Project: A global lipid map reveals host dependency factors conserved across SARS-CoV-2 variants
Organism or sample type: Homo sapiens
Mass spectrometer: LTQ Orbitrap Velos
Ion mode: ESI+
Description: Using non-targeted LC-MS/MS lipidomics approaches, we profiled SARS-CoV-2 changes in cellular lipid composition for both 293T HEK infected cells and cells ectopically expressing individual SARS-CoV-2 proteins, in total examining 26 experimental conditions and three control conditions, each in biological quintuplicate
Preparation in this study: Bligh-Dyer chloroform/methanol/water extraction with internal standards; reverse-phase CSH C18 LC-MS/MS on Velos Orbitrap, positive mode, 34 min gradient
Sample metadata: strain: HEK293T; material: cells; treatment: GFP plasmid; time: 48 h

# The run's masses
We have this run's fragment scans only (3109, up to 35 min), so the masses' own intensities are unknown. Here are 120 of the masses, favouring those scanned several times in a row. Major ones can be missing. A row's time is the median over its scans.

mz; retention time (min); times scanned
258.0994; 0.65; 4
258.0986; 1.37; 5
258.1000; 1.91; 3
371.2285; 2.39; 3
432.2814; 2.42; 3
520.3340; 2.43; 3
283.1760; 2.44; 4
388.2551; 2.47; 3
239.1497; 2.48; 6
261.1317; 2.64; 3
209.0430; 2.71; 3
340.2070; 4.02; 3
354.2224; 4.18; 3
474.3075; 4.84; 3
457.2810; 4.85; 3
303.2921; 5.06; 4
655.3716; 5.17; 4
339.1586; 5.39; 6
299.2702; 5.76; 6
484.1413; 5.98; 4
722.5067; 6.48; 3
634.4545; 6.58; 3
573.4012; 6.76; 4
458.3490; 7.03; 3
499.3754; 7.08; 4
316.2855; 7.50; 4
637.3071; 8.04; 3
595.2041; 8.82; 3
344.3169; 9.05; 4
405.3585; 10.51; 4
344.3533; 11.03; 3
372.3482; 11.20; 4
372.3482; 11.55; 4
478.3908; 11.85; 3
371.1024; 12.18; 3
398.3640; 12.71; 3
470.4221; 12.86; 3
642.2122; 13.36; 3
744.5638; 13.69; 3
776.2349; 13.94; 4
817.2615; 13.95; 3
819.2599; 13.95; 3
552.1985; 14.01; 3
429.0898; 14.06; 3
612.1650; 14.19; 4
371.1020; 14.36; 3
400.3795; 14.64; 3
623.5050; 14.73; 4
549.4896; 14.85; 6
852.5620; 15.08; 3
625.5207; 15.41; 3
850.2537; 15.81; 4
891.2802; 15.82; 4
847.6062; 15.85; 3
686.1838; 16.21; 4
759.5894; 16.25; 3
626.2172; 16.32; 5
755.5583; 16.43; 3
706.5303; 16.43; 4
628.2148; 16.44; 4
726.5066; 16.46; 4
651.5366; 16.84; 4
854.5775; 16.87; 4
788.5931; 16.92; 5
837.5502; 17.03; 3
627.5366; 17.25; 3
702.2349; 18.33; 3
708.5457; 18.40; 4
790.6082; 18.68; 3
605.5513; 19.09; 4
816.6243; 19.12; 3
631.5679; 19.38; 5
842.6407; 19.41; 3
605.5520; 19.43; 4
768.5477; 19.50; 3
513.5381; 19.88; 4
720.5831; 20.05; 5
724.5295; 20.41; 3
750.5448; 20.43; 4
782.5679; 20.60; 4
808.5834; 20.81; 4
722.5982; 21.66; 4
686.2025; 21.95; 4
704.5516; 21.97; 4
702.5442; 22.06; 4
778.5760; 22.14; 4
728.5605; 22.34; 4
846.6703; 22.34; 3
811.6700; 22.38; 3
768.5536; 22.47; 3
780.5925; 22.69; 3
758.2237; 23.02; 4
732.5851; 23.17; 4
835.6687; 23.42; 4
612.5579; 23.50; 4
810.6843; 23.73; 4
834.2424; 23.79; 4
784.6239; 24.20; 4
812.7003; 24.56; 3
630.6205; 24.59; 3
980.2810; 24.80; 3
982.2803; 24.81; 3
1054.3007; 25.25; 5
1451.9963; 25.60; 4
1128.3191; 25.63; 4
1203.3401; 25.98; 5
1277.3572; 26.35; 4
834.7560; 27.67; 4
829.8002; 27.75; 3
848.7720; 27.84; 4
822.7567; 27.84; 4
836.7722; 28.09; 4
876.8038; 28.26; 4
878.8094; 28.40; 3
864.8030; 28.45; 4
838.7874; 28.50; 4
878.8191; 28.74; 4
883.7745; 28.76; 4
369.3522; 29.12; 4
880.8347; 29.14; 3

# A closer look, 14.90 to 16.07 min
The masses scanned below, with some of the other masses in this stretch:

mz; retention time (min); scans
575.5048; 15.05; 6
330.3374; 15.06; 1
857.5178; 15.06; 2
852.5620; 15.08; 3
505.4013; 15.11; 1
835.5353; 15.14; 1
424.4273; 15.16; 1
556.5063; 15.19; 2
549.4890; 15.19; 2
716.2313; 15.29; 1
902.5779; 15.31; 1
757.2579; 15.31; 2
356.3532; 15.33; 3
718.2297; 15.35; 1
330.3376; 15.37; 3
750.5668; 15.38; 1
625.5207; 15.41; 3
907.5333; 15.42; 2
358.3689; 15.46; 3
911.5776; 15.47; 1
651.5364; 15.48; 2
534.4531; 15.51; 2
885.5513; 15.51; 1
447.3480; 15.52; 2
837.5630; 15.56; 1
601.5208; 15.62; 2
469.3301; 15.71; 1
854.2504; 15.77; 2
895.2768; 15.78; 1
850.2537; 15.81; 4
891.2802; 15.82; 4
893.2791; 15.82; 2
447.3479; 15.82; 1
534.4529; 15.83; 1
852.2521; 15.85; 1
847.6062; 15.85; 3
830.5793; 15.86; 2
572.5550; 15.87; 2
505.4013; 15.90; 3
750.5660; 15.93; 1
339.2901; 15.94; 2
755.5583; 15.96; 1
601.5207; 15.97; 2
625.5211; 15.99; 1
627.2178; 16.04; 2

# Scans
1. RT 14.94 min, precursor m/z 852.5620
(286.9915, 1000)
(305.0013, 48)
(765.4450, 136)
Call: Ion formula probably C43H83NO13P+. This ion alone may not settle the call.
Peak formulas, by exact mass: 286.9915: C9H5NO10+•

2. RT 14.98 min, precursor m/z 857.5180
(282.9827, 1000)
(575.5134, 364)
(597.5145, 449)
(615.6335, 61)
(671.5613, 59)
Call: Ion C43H79NaO13P+, likely [M+Na]+ of C43H79O13P; structure open. Class: Glycerophospholipids. A better scan would help confirm this.
Peak formulas, by exact mass: 282.9827: C5H9NaO10P+; 671.5613: C41H76NaO5+

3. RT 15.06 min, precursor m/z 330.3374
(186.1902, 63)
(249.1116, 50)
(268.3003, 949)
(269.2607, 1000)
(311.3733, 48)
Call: Composition C20H44NO2+; not identified further. A better scan would help confirm this. Much of the strong signal is not assigned to this ion.

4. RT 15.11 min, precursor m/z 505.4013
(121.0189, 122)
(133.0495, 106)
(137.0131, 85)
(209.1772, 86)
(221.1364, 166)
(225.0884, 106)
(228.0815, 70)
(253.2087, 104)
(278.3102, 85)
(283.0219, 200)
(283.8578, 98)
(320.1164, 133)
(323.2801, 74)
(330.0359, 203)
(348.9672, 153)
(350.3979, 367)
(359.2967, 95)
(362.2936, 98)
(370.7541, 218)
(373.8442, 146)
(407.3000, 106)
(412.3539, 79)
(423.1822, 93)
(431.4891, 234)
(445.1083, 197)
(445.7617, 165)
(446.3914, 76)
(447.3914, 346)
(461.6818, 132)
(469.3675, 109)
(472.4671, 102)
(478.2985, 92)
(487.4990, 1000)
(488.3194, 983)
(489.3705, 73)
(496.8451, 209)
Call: Ion formula probably C30H53N2O4+. A better scan would help confirm this. Much of the strong signal is not assigned to this ion.

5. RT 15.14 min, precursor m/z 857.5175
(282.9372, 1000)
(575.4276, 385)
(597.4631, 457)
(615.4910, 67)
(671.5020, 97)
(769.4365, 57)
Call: Ion formula probably C43H79NaO13P+. Much of the strong signal is not assigned to this ion.

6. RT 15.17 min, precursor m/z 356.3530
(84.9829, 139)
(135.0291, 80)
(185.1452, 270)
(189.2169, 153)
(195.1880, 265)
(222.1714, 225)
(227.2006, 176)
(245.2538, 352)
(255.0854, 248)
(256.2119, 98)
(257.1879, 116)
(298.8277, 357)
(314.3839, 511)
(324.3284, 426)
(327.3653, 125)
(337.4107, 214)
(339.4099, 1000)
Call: Composition C22H46NO2+; not identified further. Much of the strong signal is not assigned to this ion.

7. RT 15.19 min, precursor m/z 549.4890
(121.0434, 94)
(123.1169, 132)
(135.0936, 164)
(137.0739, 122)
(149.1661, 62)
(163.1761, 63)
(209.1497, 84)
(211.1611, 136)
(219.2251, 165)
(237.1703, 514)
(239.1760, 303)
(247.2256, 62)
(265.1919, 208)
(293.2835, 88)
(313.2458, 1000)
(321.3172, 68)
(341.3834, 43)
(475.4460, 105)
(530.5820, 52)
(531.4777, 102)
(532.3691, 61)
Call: Composition C35H65O4+; not identified further. A better scan would help confirm this. Much of the strong signal is not assigned to this ion.

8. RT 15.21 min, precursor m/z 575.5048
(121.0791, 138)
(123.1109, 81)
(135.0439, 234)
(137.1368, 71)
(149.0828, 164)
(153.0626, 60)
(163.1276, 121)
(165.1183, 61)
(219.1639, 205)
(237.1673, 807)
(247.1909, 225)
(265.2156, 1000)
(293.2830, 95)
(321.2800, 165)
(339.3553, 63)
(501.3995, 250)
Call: Ion formula probably C37H67O4+. Much of the strong signal is not assigned to this ion.

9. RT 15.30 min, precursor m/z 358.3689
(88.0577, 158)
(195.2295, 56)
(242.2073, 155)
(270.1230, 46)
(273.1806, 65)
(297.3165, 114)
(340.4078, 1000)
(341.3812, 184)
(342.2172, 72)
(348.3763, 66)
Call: Composition C22H48NO2+; not identified further. Much of the strong signal is not assigned to this ion.

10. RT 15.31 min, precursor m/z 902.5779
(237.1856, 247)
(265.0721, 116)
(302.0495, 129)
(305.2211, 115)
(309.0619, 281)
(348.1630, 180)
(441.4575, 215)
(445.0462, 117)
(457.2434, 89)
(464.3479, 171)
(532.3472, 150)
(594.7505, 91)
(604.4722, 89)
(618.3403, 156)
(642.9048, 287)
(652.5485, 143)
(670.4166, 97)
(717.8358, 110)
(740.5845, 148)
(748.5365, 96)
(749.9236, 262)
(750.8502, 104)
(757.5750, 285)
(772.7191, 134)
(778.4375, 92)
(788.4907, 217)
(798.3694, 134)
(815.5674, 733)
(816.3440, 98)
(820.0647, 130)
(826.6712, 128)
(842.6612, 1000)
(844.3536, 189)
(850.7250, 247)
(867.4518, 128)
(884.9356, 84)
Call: Ion formula probably C47H85NO13P+.

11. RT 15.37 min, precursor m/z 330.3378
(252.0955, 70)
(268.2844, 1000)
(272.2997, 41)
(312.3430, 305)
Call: Composition C20H44NO2+; not identified further. A better scan would help confirm this. Much of the strong signal is not assigned to this ion.

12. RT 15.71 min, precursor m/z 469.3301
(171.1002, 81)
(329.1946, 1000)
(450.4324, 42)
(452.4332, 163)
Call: Ion formula probably C28H46NaO4+. A better scan would help confirm this. Much of the strong signal is not assigned to this ion.

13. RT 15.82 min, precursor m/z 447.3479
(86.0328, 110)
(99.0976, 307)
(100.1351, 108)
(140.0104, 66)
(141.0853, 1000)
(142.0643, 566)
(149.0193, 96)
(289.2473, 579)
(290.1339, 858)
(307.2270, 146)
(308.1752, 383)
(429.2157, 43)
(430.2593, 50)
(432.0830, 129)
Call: Ion formula probably C28H47O4+. Much of the strong signal is not assigned to this ion.

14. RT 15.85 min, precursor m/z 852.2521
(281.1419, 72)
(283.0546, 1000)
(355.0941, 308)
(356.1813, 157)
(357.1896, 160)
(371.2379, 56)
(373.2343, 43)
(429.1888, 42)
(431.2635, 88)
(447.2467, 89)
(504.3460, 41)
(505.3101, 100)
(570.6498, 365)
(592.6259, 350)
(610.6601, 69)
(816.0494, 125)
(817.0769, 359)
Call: Ion formula probably C45H42NO16+.

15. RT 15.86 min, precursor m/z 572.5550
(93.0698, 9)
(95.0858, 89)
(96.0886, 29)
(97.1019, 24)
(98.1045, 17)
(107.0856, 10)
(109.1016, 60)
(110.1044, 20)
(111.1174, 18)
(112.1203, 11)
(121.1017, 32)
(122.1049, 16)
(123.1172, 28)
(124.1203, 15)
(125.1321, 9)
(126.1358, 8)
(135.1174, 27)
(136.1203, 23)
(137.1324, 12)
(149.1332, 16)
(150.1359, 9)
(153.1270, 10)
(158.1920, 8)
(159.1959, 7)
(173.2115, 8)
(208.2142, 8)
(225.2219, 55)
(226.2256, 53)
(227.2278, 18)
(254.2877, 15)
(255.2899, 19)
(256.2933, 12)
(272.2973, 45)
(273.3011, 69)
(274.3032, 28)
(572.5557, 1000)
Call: By mass alone: 149.1332 C11H17+, 137.1324 C10H17+, 135.1174 C10H15+, 123.1172 C9H15+, 121.1017 C9H13+, 111.1174 C8H15+, 109.1016 C8H13+, 107.0856 C8H11+, 97.1019 C7H13+, 95.0858 C7H11+, 93.0698 C7H9+. No confident formula. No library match.

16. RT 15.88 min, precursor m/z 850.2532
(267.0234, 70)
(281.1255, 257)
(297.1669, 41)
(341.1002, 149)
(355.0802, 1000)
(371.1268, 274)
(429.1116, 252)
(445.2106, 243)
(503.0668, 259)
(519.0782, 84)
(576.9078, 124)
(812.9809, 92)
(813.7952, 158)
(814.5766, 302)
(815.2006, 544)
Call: Reads as siloxane background ion. A better scan would help confirm this.

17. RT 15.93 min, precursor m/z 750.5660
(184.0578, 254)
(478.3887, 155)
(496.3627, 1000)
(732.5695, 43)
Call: Ion formula probably C40H81NO9P+. A better scan would help confirm this.

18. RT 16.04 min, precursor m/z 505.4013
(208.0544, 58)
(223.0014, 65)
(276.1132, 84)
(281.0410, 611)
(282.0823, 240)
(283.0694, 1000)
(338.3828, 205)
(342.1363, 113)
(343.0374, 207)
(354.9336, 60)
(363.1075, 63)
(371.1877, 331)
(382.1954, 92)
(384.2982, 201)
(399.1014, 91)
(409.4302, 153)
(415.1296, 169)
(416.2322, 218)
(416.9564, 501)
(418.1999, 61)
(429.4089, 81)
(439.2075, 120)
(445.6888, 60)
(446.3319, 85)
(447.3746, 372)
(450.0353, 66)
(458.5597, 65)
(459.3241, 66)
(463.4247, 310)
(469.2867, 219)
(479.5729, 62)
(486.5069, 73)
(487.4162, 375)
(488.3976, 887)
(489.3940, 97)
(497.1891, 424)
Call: Ion formula probably C30H53N2O4+. A better scan would help confirm this. Much of the strong signal is not assigned to this ion.

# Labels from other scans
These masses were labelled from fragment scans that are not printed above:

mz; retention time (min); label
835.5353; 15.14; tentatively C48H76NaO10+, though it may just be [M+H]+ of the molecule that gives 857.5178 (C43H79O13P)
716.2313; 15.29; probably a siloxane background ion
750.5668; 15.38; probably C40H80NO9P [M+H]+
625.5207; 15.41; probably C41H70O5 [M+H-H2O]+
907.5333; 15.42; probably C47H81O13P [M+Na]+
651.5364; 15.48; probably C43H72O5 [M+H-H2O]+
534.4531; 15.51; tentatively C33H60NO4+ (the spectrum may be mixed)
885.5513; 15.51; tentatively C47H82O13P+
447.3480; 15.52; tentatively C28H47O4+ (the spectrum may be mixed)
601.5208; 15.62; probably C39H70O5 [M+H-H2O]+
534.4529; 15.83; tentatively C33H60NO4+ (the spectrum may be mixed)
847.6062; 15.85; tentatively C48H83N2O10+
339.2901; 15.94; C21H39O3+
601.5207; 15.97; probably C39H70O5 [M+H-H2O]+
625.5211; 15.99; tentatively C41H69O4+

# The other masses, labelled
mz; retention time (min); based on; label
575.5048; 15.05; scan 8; tentatively C37H67O4+ (the spectrum may be mixed)
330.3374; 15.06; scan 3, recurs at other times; probably C20H44NO2+ (the spectrum may be mixed) (perhaps background, or a peak's tail)
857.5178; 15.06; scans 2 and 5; probably C43H79O13P [M+Na]+
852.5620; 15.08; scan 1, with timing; probably [M+NH4]+ of the molecule that gives 857.5178 (C43H79O13P)
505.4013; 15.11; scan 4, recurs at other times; tentatively C30H53N2O4+ (the spectrum may be mixed) (perhaps background, or a peak's tail)
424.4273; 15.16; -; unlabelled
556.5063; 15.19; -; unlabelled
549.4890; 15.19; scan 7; probably C35H65O4+ (the spectrum may be mixed)
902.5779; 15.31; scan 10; tentatively C47H85NO13P+
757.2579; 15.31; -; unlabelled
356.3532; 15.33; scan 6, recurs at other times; probably C22H46NO2+ (the spectrum may be mixed) (perhaps background, or a peak's tail)
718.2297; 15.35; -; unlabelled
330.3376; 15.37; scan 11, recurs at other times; probably C20H44NO2+ (the spectrum may be mixed) (perhaps background, or a peak's tail)
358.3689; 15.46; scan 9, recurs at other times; probably C22H48NO2+ (the spectrum may be mixed) (perhaps background, or a peak's tail)
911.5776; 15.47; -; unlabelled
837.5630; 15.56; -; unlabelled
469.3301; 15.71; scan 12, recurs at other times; tentatively C28H46NaO4+ (the spectrum may be mixed) (perhaps background, or a peak's tail)
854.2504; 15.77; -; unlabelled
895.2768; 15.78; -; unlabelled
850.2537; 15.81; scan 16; probably a siloxane background ion
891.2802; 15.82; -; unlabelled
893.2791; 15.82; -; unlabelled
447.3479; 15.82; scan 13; tentatively C28H47O4+ (the spectrum may be mixed)
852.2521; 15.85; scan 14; tentatively C45H42NO16+
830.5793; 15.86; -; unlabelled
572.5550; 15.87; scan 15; unlabelled
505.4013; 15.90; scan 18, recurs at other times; tentatively C30H53N2O4+ (the spectrum may be mixed) (perhaps background, or a peak's tail)
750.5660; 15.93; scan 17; tentatively C40H81NO9P+
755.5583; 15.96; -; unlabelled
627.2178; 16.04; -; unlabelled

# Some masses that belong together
- At 15.06 min, 2 masses probably come from one molecule, C43H79O13P: 857.5178 [M+Na]+ and 852.5620 [M+NH4]+.